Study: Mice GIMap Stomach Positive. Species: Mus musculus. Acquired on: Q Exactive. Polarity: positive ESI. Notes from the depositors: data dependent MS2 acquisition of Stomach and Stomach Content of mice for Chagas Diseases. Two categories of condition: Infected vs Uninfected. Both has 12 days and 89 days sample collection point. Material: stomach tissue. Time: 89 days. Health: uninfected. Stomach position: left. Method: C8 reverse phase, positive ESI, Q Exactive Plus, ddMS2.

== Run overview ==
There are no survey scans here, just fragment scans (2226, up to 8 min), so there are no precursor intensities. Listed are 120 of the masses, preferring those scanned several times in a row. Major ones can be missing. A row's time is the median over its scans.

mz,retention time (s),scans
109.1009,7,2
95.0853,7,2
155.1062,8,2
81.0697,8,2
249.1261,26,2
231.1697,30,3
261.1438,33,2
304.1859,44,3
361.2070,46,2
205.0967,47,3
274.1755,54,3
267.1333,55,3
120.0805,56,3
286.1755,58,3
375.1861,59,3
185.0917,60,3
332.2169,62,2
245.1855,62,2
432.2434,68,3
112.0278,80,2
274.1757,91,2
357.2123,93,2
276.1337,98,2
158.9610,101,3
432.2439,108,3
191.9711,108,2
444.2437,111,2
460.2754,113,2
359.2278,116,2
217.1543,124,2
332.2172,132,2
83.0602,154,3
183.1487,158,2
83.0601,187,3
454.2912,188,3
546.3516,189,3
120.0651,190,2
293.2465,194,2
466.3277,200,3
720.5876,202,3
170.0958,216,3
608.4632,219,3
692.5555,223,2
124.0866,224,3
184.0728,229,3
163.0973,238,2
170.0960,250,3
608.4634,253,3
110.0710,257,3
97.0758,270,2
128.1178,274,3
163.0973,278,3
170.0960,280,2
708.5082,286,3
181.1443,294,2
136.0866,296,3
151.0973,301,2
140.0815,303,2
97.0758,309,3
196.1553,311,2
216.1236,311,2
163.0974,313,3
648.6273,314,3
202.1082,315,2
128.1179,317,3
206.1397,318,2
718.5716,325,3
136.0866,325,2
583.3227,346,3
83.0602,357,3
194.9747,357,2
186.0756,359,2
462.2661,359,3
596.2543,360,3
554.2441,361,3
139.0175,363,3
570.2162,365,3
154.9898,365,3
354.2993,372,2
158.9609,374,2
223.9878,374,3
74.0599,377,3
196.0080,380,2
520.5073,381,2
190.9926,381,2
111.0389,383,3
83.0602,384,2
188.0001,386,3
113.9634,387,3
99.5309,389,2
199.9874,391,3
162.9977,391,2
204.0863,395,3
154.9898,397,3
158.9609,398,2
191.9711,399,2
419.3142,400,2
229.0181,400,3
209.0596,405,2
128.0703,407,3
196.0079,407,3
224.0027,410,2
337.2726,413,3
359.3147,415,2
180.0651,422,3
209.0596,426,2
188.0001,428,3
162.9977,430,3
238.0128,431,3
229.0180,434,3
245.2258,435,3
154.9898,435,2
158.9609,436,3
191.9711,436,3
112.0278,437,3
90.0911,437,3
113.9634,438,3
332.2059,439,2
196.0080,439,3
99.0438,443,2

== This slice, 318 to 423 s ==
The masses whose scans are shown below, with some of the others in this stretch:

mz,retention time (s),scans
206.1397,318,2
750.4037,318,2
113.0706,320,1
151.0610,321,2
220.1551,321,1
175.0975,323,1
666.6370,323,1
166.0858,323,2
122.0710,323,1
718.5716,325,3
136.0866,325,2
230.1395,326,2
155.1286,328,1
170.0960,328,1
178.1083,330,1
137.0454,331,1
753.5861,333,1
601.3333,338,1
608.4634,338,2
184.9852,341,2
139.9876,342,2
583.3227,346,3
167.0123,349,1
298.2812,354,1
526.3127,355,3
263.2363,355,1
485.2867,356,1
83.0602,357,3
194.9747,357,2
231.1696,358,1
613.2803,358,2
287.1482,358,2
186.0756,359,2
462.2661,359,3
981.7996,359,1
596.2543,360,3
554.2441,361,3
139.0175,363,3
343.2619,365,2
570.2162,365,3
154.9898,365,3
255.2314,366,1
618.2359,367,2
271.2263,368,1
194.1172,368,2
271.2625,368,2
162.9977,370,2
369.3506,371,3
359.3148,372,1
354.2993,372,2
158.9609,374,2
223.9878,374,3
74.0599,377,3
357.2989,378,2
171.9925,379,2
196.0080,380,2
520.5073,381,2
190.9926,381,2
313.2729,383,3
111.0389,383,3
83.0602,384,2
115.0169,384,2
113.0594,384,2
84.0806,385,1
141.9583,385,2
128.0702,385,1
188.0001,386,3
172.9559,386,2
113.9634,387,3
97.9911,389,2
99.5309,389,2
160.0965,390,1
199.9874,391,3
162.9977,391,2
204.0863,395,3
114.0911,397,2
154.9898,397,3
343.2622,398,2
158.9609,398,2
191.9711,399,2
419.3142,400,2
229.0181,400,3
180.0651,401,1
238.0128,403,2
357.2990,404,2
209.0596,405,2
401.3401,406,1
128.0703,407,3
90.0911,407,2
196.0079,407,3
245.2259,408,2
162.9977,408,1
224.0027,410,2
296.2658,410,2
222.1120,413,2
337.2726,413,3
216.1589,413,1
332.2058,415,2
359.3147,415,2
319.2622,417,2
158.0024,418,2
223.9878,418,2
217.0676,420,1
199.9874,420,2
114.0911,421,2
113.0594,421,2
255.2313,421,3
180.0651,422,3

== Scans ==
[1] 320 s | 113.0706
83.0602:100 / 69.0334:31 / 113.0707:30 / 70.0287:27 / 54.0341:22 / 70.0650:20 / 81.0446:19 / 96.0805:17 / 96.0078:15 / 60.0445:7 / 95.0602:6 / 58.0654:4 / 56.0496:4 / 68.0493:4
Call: Likely formula C5H8N2O ([M+H]+, ion C5H9N2O+). (p = 0.73).
Candidates for C5H8N2O [M+H]+, with the chance of each:
2H-pyrimidin-1-ylmethanol, OCN1C=CC=NC1, p=13%
something else, p=87%
Assigned peaks:
113.0707 C5H9N2O+ (precursor)
95.0602 C5H7N2+ (loss of H2O)
83.0602 C4H7N2+ (loss of CH2O)
81.0446 C4H5N2+ (loss of CH4O)
70.0650 C4H8N+ (loss of HNCO)
70.0287 C3H4NO+ (loss of C2H5N)
69.0334 C4H5O+ (loss of CH4N2)
60.0445 C2H6NO+ (loss of C3H3N)
54.0341 C3H4N+ (loss of C2H5NO)

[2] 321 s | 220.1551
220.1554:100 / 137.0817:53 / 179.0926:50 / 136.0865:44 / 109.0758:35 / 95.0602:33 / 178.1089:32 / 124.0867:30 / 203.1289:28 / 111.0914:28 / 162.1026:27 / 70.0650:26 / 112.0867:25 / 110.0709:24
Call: The ion is C11H18N5+. Another ion of the same compound would help confirm this. (p = 0.97).
Assigned peaks:
220.1554 C11H18N5+ (precursor)
203.1289 C11H15N4+ (loss of NH3)
178.1089 C8H12N5+ (loss of C3H6)
162.1026 C9H12N3+ (loss of C2H6N2)
137.0817 C6H9N4+ (loss of C5H9N)
136.0865 C7H10N3+ (loss of C4H8N2)
124.0867 C6H10N3+ (loss of C5H8N2)
112.0867 C5H10N3+ (loss of C6H8N2)
111.0914 C6H11N2+ (loss of C5H7N3)
110.0709 C5H8N3+ (loss of C6H10N2)
109.0758 C6H9N2+ (loss of C5H9N3)
95.0602 C5H7N2+ (loss of C6H11N3)
70.0650 C4H8N+ (loss of C7H10N4)

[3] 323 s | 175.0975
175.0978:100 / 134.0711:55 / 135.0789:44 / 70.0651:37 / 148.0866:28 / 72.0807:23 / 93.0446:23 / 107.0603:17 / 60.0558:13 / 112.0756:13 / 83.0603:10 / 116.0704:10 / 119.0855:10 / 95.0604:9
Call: The ion is C9H11N4+. (p = 0.99).
Assigned peaks:
175.0978 C9H11N4+ (precursor)
148.0866 C8H10N3+ (loss of HCN)
135.0789 C7H9N3+•
134.0711 C7H8N3+ (loss of C2H3N)
107.0603 C6H7N2+ (loss of C3H4N2)
95.0604 C5H7N2+ (loss of C4H4N2)
93.0446 C5H5N2+ (loss of C4H6N2)
83.0603 C4H7N2+ (loss of C5H4N2)
70.0651 C4H8N+ (loss of C5H3N3)

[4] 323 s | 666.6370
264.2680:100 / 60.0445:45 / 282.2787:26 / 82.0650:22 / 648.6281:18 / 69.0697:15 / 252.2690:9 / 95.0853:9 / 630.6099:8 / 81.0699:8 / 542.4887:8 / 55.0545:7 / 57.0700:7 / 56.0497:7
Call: Likely formula C42H83NO4 ([M+H]+, ion C42H84NO4+). (p = 0.97). Likely class: Sphingolipids.
Assigned peaks:
648.6281 C42H82NO3+ (loss of H2O)
282.2787 C18H36NO+
264.2680 C18H34N+
95.0853 C7H11+
82.0650 C5H8N+
81.0699 C6H9+
69.0697 C5H9+
60.0445 C2H6NO+
57.0700 C4H9+
56.0497 C3H6N+
55.0545 C4H7+

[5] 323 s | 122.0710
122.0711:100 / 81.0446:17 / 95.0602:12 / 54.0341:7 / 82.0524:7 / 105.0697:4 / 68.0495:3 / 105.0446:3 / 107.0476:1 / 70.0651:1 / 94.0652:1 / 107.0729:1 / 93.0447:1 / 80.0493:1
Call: The ion is C6H8N3+. (p = 1.00).
Assigned peaks:
122.0711 C6H8N3+ (precursor)
105.0446 C6H5N2+ (loss of NH3)
95.0602 C5H7N2+ (loss of HCN)
93.0447 C5H5N2+ (loss of CH3N)
81.0446 C4H5N2+ (loss of C2H3N)
80.0493 C5H6N+ (loss of CH2N2)
68.0495 C4H6N+ (loss of C2H2N2)
54.0341 C3H4N+ (loss of C3H4N2)

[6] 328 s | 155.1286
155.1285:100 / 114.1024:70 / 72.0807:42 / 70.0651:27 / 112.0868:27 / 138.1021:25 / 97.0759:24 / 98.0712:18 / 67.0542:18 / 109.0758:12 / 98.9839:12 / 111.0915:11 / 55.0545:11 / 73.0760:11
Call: The ion is C7H15N4+. (p = 1.00).
Assigned peaks:
155.1285 C7H15N4+ (precursor)
138.1021 C7H12N3+ (loss of NH3)
114.1024 C5H12N3+ (loss of C2H3N)
112.0868 C5H10N3+ (loss of C2H5N)
111.0915 C6H11N2+ (loss of CH4N2)
109.0758 C6H9N2+ (loss of CH6N2)
98.0712 C4H8N3+ (loss of C3H7N)
97.0759 C5H9N2+ (loss of C2H6N2)
73.0760 C3H9N2+ (loss of C4H6N2)
72.0807 C4H10N+ (loss of C3H5N3)
70.0651 C4H8N+ (loss of C3H7N3)
67.0542 C5H7+ (loss of C2H8N4)
55.0545 C4H7+ (loss of C3H8N4)

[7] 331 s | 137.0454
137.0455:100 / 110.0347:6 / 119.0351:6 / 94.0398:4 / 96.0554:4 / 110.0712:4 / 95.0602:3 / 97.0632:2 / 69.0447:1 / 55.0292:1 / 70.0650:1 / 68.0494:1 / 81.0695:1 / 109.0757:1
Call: Likely formula C5H4N4O ([M+H]+, ion C5H5N4O+). (p = 0.93).
Candidates for C5H4N4O [M+H]+, with the chance of each:
Hypoxanthine, Oc1ncnc2nc[nH]c12, p=9%
Allopurinol, Oc1ncnc2n[nH]cc12, p=7%
9-hydroxypurine, On1cnc2cncnc21, p=3%
2-Hydroxypurine, O=c1ncc2[nH]cnc2[nH]1, p=3%
something else, p=78%
Assigned peaks:
137.0455 C5H5N4O+ (precursor)
119.0351 C5H3N4+ (loss of H2O)
110.0347 C4H4N3O+ (loss of HCN)
94.0398 C4H4N3+ (loss of HNCO)
69.0447 C3H5N2+ (loss of C2N2O)
55.0292 C2H3N2+ (loss of C3H2N2O)

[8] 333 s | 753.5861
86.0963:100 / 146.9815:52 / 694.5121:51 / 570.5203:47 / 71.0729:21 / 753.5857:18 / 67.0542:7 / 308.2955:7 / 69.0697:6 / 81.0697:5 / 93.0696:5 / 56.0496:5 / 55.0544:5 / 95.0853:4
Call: The ion is C41H83N2NaO6P+. (p = 0.99). Likely class: Sphingolipids.
Assigned peaks:
753.5857 C41H83N2NaO6P+ (precursor)
694.5121 C38H74NNaO6P+ (loss of C3H9N)
570.5203 C36H69NNaO2+ (loss of C5H14NO4P)
146.9815 C2H5NaO4P+
93.0696 C7H9+
86.0963 C5H12N+
81.0697 C6H9+
69.0697 C5H9+
67.0542 C5H7+
56.0496 C3H6N+
55.0544 C4H7+

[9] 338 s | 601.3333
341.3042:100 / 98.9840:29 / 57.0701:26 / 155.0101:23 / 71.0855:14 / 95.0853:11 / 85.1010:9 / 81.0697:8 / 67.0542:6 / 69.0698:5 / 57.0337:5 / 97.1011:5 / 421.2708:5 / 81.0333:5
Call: [M+H]+ of LPI 18:0, C27H53O12P. (p = 0.95).
Assigned peaks:
421.2708 C21H42O6P+ (loss of C6H12O6)
341.3042 C21H41O3+
155.0101 C3H8O5P+
98.9840 H4O4P+
97.1011 C7H13+
95.0853 C7H11+
85.1010 C6H13+
81.0697 C6H9+
81.0333 C5H5O+
71.0855 C5H11+
69.0698 C5H9+
67.0542 C5H7+
57.0701 C4H9+
57.0337 C3H5O+

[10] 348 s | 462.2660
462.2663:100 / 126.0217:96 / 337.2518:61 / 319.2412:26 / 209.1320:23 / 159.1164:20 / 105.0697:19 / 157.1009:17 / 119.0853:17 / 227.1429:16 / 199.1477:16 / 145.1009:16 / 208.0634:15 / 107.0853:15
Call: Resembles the [M+H-2H2O]+ spectrum of Taurocholic acid (CC(CCC(=O)NCCS(=O)(=O)O)C1CCC2C3C(O)CC4CC(O)CCC4(C)C3CC(O)C12C, m/z 480.2778); the precursor differs by -H2O. That gives C26H40NO4S+.
Assigned peaks:
462.2663 C26H40NO4S+ (precursor)
337.2518 C24H33O+ (loss of C2H7NO3S)
319.2412 C24H31+
209.1320 C16H17+
208.0634 C7H14NO4S+
199.1477 C15H19+
159.1164 C12H15+
157.1009 C12H13+
145.1009 C11H13+
126.0217 C2H8NO3S+
119.0853 C9H11+
107.0853 C8H11+
105.0697 C8H9+

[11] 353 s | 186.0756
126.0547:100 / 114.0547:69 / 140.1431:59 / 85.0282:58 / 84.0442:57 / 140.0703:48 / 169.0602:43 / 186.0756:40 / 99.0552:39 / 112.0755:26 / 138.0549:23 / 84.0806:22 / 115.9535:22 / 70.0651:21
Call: The ion is C8H12NO4+. (p = 0.99).
Assigned peaks:
186.0756 C8H12NO4+ (precursor)
140.0703 C7H10NO2+ (loss of CH2O2)
138.0549 C7H8NO2+ (loss of CH4O2)
126.0547 C6H8NO2+ (loss of C2H4O2)
114.0547 C5H8NO2+ (loss of C3H4O2)
112.0755 C6H10NO+ (loss of C2H2O3)
85.0282 C4H5O2+ (loss of C4H7NO2)
84.0806 C5H10N+ (loss of C3H2O4)
84.0442 C4H6NO+ (loss of C4H6O3)
70.0651 C4H8N+ (loss of C4H4O4)

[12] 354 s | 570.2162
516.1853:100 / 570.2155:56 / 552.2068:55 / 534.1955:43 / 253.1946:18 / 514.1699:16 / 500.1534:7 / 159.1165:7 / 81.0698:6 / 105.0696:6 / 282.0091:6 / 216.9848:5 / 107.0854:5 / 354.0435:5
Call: Precursor ion composition C26H36NO13+; no structure assigned.
Assigned peaks:
570.2155 C26H36NO13+ (precursor)
552.2068 C26H34NO12+ (loss of H2O)
534.1955 C26H32NO11+ (loss of 2 H2O)
516.1853 C26H30NO10+ (loss of 3 H2O)
500.1534 C25H26NO10+
354.0435 C14H12NO10+
282.0091 C7H8NO11+
253.1946 C19H25+
159.1165 C12H15+
107.0854 C8H11+
105.0696 C8H9+
81.0698 C6H9+

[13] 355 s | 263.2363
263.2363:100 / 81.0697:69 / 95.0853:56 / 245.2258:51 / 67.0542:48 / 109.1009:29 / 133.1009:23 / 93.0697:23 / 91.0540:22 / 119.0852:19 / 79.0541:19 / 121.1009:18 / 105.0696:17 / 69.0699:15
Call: Lipid FA 18:2 (C18H32O2, [M+H-H2O]+), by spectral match.
Assigned peaks:
263.2363 C18H31O+ (precursor)
133.1009 C10H13+ (loss of C8H18O)
121.1009 C9H13+ (loss of C9H18O)
119.0852 C9H11+ (loss of C9H20O)
109.1009 C8H13+ (loss of C10H18O)
105.0696 C8H9+ (loss of C10H22O)
95.0853 C7H11+ (loss of C11H20O)
93.0697 C7H9+ (loss of C11H22O)
91.0540 C7H7+ (loss of C11H24O)
81.0697 C6H9+ (loss of C12H22O)
79.0541 C6H7+ (loss of C12H24O)
69.0699 C5H9+ (loss of C13H22O)
67.0542 C5H7+ (loss of C13H24O)

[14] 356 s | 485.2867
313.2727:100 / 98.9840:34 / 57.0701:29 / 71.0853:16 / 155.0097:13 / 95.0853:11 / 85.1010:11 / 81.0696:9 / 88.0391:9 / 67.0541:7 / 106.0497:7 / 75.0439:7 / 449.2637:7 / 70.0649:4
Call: [M+H]+ of LPG 16:0, C22H45O9P. (p = 0.93).
Assigned peaks:
449.2637 C22H42O7P+ (loss of 2 H2O)
313.2727 C19H37O3+ (loss of C3H9O6P)
155.0097 C3H8O5P+
98.9840 H4O4P+
95.0853 C7H11+
85.1010 C6H13+
81.0696 C6H9+
75.0439 C3H7O2+
71.0853 C5H11+
67.0541 C5H7+
57.0701 C4H9+

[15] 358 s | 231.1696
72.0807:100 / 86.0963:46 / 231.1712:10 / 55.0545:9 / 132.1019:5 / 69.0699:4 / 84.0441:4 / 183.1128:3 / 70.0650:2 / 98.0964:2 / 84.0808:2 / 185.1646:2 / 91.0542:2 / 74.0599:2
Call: Likely formula C11H22N2O3 ([M+H]+, ion C11H23N2O3+). (p = 0.98).
Assigned peaks:
231.1712 C11H23N2O3+ (precursor)
132.1019 C6H14NO2+ (loss of C5H9NO)
86.0963 C5H12N+ (loss of C6H11NO3)
72.0807 C4H10N+ (loss of C7H13NO3)
55.0545 C4H7+ (loss of C7H16N2O3)

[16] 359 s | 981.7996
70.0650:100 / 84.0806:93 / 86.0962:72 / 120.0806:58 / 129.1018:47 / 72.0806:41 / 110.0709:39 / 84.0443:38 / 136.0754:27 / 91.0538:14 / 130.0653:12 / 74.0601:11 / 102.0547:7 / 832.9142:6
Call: By mass alone: 136.0754 C8H10NO+, 130.0653 C9H8N+, 129.1018 C6H13N2O+, 120.0806 C8H10N+, 110.0709 C5H8N3+, 102.0547 C4H8NO2+, 91.0538 C7H7+, 86.0962 C5H12N+, 84.0806 C5H10N+, 84.0443 C4H6NO+, 74.0601 C3H8NO+, 72.0806 C4H10N+, 70.0650 C4H8N+. Commonly read as 136.0754 (tyrosine immonium), 120.0806 (phenylalanine immonium), 110.0709 (histidine immonium), though other structures fit.

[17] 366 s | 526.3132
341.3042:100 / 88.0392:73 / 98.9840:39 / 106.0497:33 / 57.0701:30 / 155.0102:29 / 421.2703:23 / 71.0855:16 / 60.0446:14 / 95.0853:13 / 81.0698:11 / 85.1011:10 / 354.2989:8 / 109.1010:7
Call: [M+H]+ of LPS 18:0, C24H48NO9P. (p = 0.95).
Assigned peaks:
421.2703 C21H42O6P+ (loss of C3H7NO3)
354.2989 C21H40NO3+ (loss of C3H9O6P)
341.3042 C21H41O3+ (loss of C3H8NO6P)
155.0102 C3H8O5P+
109.1010 C8H13+
106.0497 C3H8NO3+
98.9840 H4O4P+
95.0853 C7H11+
88.0392 C3H6NO2+
85.1011 C6H13+
81.0698 C6H9+
71.0855 C5H11+
60.0446 C2H6NO+
57.0701 C4H9+

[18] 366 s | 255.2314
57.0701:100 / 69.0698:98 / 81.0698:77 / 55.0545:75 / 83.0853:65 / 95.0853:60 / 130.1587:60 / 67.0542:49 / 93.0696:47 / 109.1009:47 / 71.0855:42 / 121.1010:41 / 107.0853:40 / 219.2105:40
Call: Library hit: 16-hydroxypalmitic acid; C16H32O3; [M+H-H2O]+; O=C(O)CCCCCCCCCCCCCCCO. In shorthand, FA 16:0;O. Chain, branch and double-bond positions are not determined.
Assigned peaks:
219.2105 C16H27+ (loss of 2 H2O)
121.1010 C9H13+
109.1009 C8H13+ (loss of C8H18O2)
107.0853 C8H11+
95.0853 C7H11+ (loss of C9H20O2)
93.0696 C7H9+
83.0853 C6H11+ (loss of C10H20O2)
81.0698 C6H9+ (loss of C10H22O2)
71.0855 C5H11+ (loss of C11H20O2)
69.0698 C5H9+ (loss of C11H22O2)
67.0542 C5H7+ (loss of C11H24O2)
57.0701 C4H9+ (loss of C12H22O2)
55.0545 C4H7+

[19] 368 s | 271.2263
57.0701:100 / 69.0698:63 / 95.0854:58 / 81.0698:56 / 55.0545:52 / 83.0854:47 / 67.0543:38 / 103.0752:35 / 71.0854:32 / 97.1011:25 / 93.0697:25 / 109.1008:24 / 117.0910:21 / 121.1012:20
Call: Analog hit: MG 18:1 | [M+H-H2O]+ | delta -68.0626 | -C5H8. That gives C16H31O3+. The scaffold is a hypothesis.
Assigned peaks:
121.1012 C9H13+
109.1008 C8H13+ (loss of C8H18O3)
97.1011 C7H13+ (loss of C9H18O3)
95.0854 C7H11+ (loss of C9H20O3)
93.0697 C7H9+
83.0854 C6H11+ (loss of C10H20O3)
81.0698 C6H9+ (loss of C10H22O3)
71.0854 C5H11+
69.0698 C5H9+
67.0543 C5H7+
57.0701 C4H9+
55.0545 C4H7+

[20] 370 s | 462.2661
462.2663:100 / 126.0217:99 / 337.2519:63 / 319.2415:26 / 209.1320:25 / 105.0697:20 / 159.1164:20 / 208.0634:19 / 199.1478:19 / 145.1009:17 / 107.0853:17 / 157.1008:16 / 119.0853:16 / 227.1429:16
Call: Level 3: related to the [M+H-2H2O]+ ion of Taurocholic acid, CC(CCC(=O)NCCS(=O)(=O)O)C1CCC2C3C(O)CC4CC(O)CCC4(C)C3CC(O)C12C, with -H2O (-18.0106 Da). Ion formula C26H40NO4S+.
Assigned peaks:
462.2663 C26H40NO4S+ (precursor)
337.2519 C24H33O+ (loss of C2H7NO3S)
319.2415 C24H31+
209.1320 C16H17+
208.0634 C7H14NO4S+
199.1478 C15H19+
159.1164 C12H15+
157.1008 C12H13+
145.1009 C11H13+
126.0217 C2H8NO3S+
119.0853 C9H11+
107.0853 C8H11+
105.0697 C8H9+

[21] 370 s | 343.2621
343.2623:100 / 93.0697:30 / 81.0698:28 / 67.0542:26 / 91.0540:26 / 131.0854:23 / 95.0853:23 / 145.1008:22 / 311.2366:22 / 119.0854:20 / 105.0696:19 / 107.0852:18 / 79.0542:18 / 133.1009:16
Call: Formula only (level 4): ion C23H35O2+; adduct uncertain.
Assigned peaks:
343.2623 C23H35O2+ (precursor)
311.2366 C22H31O+ (loss of CH4O)
145.1008 C11H13+ (loss of C12H22O2)
133.1009 C10H13+
131.0854 C10H11+
119.0854 C9H11+
107.0852 C8H11+
105.0696 C8H9+
95.0853 C7H11+
93.0697 C7H9+
91.0540 C7H7+
81.0698 C6H9+
79.0542 C6H7+
67.0542 C5H7+

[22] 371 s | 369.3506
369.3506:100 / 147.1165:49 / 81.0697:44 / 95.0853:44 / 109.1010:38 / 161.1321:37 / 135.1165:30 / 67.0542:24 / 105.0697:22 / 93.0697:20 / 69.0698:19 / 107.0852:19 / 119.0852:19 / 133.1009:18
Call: The ion is C27H45+. (p = 1.00).
Assigned peaks:
369.3506 C27H45+ (precursor)
161.1321 C12H17+
147.1165 C11H15+
135.1165 C10H15+
133.1009 C10H13+
119.0852 C9H11+
109.1010 C8H13+
107.0852 C8H11+
105.0697 C8H9+
95.0853 C7H11+
93.0697 C7H9+
81.0697 C6H9+
69.0698 C5H9+
67.0542 C5H7+

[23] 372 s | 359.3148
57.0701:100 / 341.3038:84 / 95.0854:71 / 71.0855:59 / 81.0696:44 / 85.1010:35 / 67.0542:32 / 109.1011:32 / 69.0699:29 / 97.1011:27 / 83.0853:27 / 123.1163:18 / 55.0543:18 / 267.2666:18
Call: Likely formula C21H42O4 ([M+H]+, ion C21H43O4+). (p = 0.99).
Assigned peaks:
341.3038 C21H41O3+ (loss of H2O)
123.1163 C9H15+
109.1011 C8H13+
97.1011 C7H13+
95.0854 C7H11+
85.1010 C6H13+
83.0853 C6H11+
81.0696 C6H9+
71.0855 C5H11+
69.0699 C5H9+
67.0542 C5H7+
57.0701 C4H9+
55.0543 C4H7+

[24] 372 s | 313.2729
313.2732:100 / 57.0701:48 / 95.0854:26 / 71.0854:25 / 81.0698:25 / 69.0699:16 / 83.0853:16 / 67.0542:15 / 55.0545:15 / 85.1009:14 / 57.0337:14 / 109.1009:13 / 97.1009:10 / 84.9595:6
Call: The ion is C19H37O3+. (p = 1.00).
Assigned peaks:
313.2732 C19H37O3+ (precursor)
109.1009 C8H13+
97.1009 C7H13+
95.0854 C7H11+
85.1009 C6H13+
83.0853 C6H11+
81.0698 C6H9+
71.0854 C5H11+
69.0699 C5H9+
67.0542 C5H7+
57.0701 C4H9+
57.0337 C3H5O+
55.0545 C4H7+

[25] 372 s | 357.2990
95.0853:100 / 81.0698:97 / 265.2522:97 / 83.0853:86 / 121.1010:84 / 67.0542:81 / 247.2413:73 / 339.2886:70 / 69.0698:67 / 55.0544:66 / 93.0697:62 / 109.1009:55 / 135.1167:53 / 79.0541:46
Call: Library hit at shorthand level: MG 18:1 | C21H40O4 | [M+H]+.
Assigned peaks:
339.2886 C21H39O3+ (loss of H2O)
265.2522 C18H33O+ (loss of C3H8O3)
247.2413 C18H31+
135.1167 C10H15+
121.1010 C9H13+
109.1009 C8H13+
95.0853 C7H11+
93.0697 C7H9+
83.0853 C6H11+
81.0698 C6H9+
79.0541 C6H7+
69.0698 C5H9+
67.0542 C5H7+
55.0544 C4H7+

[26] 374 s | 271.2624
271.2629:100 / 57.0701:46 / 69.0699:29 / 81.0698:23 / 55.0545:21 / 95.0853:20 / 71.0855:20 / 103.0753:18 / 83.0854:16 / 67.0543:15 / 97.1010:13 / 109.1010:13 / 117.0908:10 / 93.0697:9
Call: Likely formula C17H34O2 ([M+H]+, ion C17H35O2+). (p = 0.96). Likely class: Fatty Acyls.
Assigned peaks:
271.2629 C17H35O2+ (precursor)
117.0908 C6H13O2+ (loss of C11H22)
109.1010 C8H13+
103.0753 C5H11O2+ (loss of C12H24)
97.1010 C7H13+ (loss of C10H22O2)
95.0853 C7H11+
93.0697 C7H9+
83.0854 C6H11+ (loss of C11H24O2)
81.0698 C6H9+
71.0855 C5H11+
69.0699 C5H9+
67.0543 C5H7+
57.0701 C4H9+
55.0545 C4H7+

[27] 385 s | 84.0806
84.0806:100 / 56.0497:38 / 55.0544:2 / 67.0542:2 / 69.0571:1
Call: The ion is C5H10N+. (p = 1.00).
Assigned peaks:
84.0806 C5H10N+ (precursor)
67.0542 C5H7+ (loss of NH3)
56.0497 C3H6N+ (loss of C2H4)
55.0544 C4H7+ (loss of CH3N)

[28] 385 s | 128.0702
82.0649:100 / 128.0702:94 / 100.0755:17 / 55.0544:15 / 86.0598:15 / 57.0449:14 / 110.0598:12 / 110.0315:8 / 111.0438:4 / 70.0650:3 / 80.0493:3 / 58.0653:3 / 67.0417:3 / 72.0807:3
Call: The ion is C6H10NO2+. (p = 1.00). Likely class: Carboxylic acids and derivatives.
Assigned peaks:
128.0702 C6H10NO2+ (precursor)
111.0438 C6H7O2+ (loss of NH3)
110.0598 C6H8NO+ (loss of H2O)
100.0755 C5H10NO+ (loss of CO)
86.0598 C4H8NO+ (loss of C2H2O)
82.0649 C5H8N+ (loss of CH2O2)
55.0544 C4H7+ (loss of C2H3NO2)

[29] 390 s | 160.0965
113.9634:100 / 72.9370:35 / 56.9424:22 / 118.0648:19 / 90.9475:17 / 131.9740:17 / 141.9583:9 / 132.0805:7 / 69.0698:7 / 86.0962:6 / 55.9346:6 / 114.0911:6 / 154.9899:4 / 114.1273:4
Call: Best ion formula, uncertain: C7H14NO3+. Much of the strong signal is not assigned to this ion.

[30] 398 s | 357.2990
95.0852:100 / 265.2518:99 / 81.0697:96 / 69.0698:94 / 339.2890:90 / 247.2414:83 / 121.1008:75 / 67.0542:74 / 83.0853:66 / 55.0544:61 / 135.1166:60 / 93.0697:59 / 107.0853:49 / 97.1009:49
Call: [M+H]+ of MG 18:1, C21H40O4. (p = 0.96).
Assigned peaks:
339.2890 C21H39O3+ (loss of H2O)
265.2518 C18H33O+ (loss of C3H8O3)
247.2414 C18H31+
135.1166 C10H15+
121.1008 C9H13+
107.0853 C8H11+
97.1009 C7H13+
95.0852 C7H11+
93.0697 C7H9+
83.0853 C6H11+
81.0697 C6H9+
69.0698 C5H9+
67.0542 C5H7+
55.0544 C4H7+

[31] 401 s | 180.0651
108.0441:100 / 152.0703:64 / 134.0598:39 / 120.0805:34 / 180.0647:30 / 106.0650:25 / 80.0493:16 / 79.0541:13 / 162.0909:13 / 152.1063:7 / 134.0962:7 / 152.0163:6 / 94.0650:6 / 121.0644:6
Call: The ion is C9H10NO3+. (p = 1.00).
Candidates, with the chance of each:
alapyridaine, CC(C(=O)[O-])[n+]1cc(O)ccc1CO as [M+H-H2O]+, p=4%
2-[2-formyl-5-(hydroxymethyl)pyrrol-1-yl]propanoic acid, CC(C(=O)O)n1c(C=O)ccc1CO as [M+H-H2O]+ (in silico), p=4%
CC1C(=O)OCc2ccc(C=O)n21 as [M+H]+, p=3%
something else, p=89%
Assigned peaks:
180.0647 C9H10NO3+ (precursor)
152.0703 C8H10NO2+ (loss of CO)
134.0598 C8H8NO+ (loss of CH2O2)
121.0644 C8H9O+ (loss of CHNO2)
108.0441 C6H6NO+ (loss of C3H4O2)
106.0650 C7H8N+ (loss of C2H2O3)
94.0650 C6H8N+ (loss of C3H2O3)
80.0493 C5H6N+ (loss of C4H4O3)
79.0541 C6H7+ (loss of C3H3NO3)

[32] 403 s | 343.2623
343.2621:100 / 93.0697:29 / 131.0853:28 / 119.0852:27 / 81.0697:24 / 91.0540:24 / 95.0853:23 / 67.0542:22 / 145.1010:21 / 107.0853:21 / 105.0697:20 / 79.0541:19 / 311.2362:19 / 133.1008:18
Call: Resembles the [M+H]+ spectrum of FA 22:6 (m/z 329.2475); the precursor differs by +CH2. Formula C23H34O2, [M+H]+. Likely change: one more CH2 (methylated form or homolog). The link is tentative.
Assigned peaks:
343.2621 C23H35O2+ (precursor)
311.2362 C22H31O+ (loss of CH4O)
145.1010 C11H13+ (loss of C12H22O2)
133.1008 C10H13+
131.0853 C10H11+
119.0852 C9H11+
107.0853 C8H11+
105.0697 C8H9+
95.0853 C7H11+
93.0697 C7H9+
91.0540 C7H7+
81.0697 C6H9+
79.0541 C6H7+
67.0542 C5H7+

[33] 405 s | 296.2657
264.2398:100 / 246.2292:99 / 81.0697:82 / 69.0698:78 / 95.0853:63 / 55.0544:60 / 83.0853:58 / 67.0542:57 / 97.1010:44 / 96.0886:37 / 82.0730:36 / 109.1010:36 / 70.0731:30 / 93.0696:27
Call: The ion is C19H35O2+. What was isolated is the M+1 isotope of that ion. (p = 0.97)

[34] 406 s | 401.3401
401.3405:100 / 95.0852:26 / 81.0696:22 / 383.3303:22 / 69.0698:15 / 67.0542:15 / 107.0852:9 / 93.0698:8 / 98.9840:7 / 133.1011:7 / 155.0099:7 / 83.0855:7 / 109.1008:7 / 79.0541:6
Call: The ion is C27H45O2+. (p = 1.00).
Assigned peaks:
401.3405 C27H45O2+ (precursor)
383.3303 C27H43O+ (loss of H2O)
133.1011 C10H13+
109.1008 C8H13+
107.0852 C8H11+
95.0852 C7H11+
93.0698 C7H9+
83.0855 C6H11+
81.0696 C6H9+
79.0541 C6H7+
69.0698 C5H9+
67.0542 C5H7+

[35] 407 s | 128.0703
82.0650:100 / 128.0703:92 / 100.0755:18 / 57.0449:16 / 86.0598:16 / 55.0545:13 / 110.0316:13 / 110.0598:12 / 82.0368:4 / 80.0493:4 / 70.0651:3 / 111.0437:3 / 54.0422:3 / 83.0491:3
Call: The ion is C6H10NO2+. (p = 1.00). Likely class: Carboxylic acids and derivatives.
Assigned peaks:
128.0703 C6H10NO2+ (precursor)
110.0598 C6H8NO+ (loss of H2O)
100.0755 C5H10NO+ (loss of CO)
86.0598 C4H8NO+ (loss of C2H2O)
82.0650 C5H8N+ (loss of CH2O2)
55.0545 C4H7+ (loss of C2H3NO2)

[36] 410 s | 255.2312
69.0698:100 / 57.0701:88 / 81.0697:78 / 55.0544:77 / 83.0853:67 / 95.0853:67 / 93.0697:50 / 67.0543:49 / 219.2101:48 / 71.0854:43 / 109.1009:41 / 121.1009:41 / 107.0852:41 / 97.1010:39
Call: The ion is C16H31O2+. (p = 1.00).
Assigned peaks:
219.2101 C16H27+ (loss of 2 H2O)
121.1009 C9H13+
109.1009 C8H13+ (loss of C8H18O2)
107.0852 C8H11+
97.1010 C7H13+ (loss of C9H18O2)
95.0853 C7H11+ (loss of C9H20O2)
93.0697 C7H9+
83.0853 C6H11+ (loss of C10H20O2)
81.0697 C6H9+ (loss of C10H22O2)
71.0854 C5H11+ (loss of C11H20O2)
69.0698 C5H9+ (loss of C11H22O2)
67.0543 C5H7+ (loss of C11H24O2)
57.0701 C4H9+ (loss of C12H22O2)
55.0544 C4H7+

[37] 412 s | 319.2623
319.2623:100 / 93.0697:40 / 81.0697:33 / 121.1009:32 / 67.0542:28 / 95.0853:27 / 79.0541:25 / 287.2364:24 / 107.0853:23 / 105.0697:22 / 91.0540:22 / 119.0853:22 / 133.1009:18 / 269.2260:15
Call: The ion is C21H35O2+. (p = 1.00).
Assigned peaks:
319.2623 C21H35O2+ (precursor)
287.2364 C20H31O+ (loss of CH4O)
269.2260 C20H29+
133.1009 C10H13+ (loss of C11H22O2)
121.1009 C9H13+ (loss of C12H22O2)
119.0853 C9H11+
107.0853 C8H11+
105.0697 C8H9+
95.0853 C7H11+
93.0697 C7H9+
91.0540 C7H7+
81.0697 C6H9+
79.0541 C6H7+
67.0542 C5H7+

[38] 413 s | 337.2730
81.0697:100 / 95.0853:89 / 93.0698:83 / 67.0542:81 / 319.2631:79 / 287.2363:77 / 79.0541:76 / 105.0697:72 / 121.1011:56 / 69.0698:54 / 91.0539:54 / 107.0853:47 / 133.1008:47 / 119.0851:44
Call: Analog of 14-(hydroxymethyl)-5,9-dimethyltetracyclo[11.2.1.0,.0,]hexadecan-5-ol (CC1(O)CCCC2(C)C1CCC13CC(CO)C(CCC12)C3); mass difference +44.0262, +C2H4O. Ion C21H37O3+, neutral C21H36O3. The link is tentative.
Assigned peaks:
133.1008 C10H13+
121.1011 C9H13+
119.0851 C9H11+
107.0853 C8H11+
105.0697 C8H9+
95.0853 C7H11+
93.0698 C7H9+
91.0539 C7H7+
81.0697 C6H9+
79.0541 C6H7+
69.0698 C5H9+
67.0542 C5H7+

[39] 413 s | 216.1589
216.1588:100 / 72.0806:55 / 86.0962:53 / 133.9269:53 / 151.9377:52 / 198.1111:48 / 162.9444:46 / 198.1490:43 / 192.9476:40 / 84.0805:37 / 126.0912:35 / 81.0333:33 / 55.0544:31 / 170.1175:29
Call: The ion is C11H22NO3+. (p = 0.97).
Assigned peaks:
216.1588 C11H22NO3+ (precursor)
198.1490 C11H20NO2+ (loss of H2O)
170.1175 C9H16NO2+ (loss of C2H6O)
126.0912 C7H12NO+ (loss of C4H10O2)
86.0962 C5H12N+ (loss of C6H10O3)
84.0805 C5H10N+ (loss of C6H12O3)
81.0333 C5H5O+
72.0806 C4H10N+ (loss of C7H12O3)
55.0544 C4H7+ (loss of C7H15NO3)

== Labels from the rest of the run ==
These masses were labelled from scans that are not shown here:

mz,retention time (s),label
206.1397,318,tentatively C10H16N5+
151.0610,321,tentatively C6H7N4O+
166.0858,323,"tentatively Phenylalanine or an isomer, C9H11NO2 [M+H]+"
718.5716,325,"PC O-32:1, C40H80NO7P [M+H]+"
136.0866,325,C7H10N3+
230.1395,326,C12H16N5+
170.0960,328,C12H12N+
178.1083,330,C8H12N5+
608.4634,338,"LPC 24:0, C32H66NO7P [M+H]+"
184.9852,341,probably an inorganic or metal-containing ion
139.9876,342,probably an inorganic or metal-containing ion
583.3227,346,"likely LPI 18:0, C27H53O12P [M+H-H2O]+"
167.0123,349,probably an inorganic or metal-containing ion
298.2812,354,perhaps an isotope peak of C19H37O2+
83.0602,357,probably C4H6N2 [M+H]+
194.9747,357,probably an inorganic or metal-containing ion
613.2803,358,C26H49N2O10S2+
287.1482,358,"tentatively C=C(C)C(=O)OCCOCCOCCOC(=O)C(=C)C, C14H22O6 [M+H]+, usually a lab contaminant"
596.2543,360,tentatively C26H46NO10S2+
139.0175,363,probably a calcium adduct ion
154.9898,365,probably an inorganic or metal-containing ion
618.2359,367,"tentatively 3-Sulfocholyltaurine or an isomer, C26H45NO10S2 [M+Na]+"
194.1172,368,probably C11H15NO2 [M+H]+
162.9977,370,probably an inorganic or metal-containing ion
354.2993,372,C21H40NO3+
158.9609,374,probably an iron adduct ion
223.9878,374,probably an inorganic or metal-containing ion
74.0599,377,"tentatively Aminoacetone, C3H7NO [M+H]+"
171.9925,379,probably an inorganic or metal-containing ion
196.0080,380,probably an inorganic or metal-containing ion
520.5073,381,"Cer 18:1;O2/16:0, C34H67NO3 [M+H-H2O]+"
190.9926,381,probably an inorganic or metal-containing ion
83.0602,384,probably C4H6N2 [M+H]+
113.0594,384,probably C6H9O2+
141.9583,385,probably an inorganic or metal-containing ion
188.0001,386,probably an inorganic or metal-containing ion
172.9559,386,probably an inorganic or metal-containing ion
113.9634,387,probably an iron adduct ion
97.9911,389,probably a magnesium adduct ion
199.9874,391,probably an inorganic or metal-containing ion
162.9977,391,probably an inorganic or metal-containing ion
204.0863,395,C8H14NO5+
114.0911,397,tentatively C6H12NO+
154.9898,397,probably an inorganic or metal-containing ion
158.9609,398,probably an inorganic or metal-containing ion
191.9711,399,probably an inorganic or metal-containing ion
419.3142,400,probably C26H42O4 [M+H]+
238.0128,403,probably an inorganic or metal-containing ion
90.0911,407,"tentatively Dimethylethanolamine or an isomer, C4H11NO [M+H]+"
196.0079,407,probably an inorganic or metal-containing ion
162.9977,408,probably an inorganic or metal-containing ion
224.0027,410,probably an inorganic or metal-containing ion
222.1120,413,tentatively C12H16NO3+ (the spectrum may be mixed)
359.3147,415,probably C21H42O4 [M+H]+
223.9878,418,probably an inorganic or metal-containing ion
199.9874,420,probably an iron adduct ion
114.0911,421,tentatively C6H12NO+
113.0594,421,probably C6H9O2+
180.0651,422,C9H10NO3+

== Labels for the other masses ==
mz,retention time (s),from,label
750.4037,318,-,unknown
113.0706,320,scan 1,probably C5H8N2O [M+H]+
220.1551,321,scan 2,probably C11H18N5+
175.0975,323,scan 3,C9H11N4+
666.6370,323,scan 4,probably C42H83NO4 [M+H]+
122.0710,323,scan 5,C6H8N3+
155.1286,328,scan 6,C7H15N4+
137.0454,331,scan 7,probably C5H4N4O [M+H]+
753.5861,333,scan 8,C41H83N2NaO6P+
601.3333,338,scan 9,"LPI 18:0, C27H53O12P [M+H]+"
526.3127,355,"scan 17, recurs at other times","LPS 18:0, C24H48NO9P [M+H]+ (perhaps background, or a peak's tail)"
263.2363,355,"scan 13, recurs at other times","putatively FA 18:2, C18H32O2 [M+H-H2O]+ (perhaps background, or a peak's tail)"
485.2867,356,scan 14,"LPG 16:0, C22H45O9P [M+H]+"
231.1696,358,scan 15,probably C11H22N2O3 [M+H]+
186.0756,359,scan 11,C8H12NO4+
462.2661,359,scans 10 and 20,C26H40NO4S+
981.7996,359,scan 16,unknown
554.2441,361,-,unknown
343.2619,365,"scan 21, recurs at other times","C23H35O2+ (perhaps background, or a peak's tail)"
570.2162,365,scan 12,C26H36NO13+
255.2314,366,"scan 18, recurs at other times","putatively 16-hydroxypalmitic acid or an isomer, C16H32O3 [M+H-H2O]+ (perhaps background, or a peak's tail)"
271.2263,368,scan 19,C16H31O3+
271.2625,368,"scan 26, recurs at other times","probably C17H34O2 [M+H]+ (perhaps background, or a peak's tail)"
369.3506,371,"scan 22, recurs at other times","C27H45+ (perhaps background, or a peak's tail)"
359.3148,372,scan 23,probably C21H42O4 [M+H]+
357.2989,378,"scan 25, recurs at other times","putatively MG 18:1, C21H40O4 [M+H]+ (perhaps background, or a peak's tail)"
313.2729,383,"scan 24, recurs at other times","C19H37O3+ (perhaps background, or a peak's tail)"
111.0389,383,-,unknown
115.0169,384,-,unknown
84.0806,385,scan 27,C5H10N+
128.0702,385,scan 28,C6H10NO2+
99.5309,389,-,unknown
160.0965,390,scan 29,tentatively C7H14NO3+ (the spectrum may be mixed)
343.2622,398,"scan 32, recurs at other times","probably C23H34O2 [M+H]+ (perhaps background, or a peak's tail)"
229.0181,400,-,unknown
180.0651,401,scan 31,C9H10NO3+
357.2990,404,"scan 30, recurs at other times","MG 18:1, C21H40O4 [M+H]+ (perhaps background, or a peak's tail)"
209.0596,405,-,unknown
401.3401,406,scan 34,C27H45O2+
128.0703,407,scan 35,C6H10NO2+
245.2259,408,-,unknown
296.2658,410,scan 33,perhaps an isotope peak of C19H35O2+
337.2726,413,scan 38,C21H37O3+
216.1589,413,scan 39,C11H22NO3+
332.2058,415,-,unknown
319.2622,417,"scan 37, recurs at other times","C21H35O2+ (perhaps background, or a peak's tail)"
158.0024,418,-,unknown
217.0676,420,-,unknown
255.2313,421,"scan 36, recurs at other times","C16H31O2+ (perhaps background, or a peak's tail)"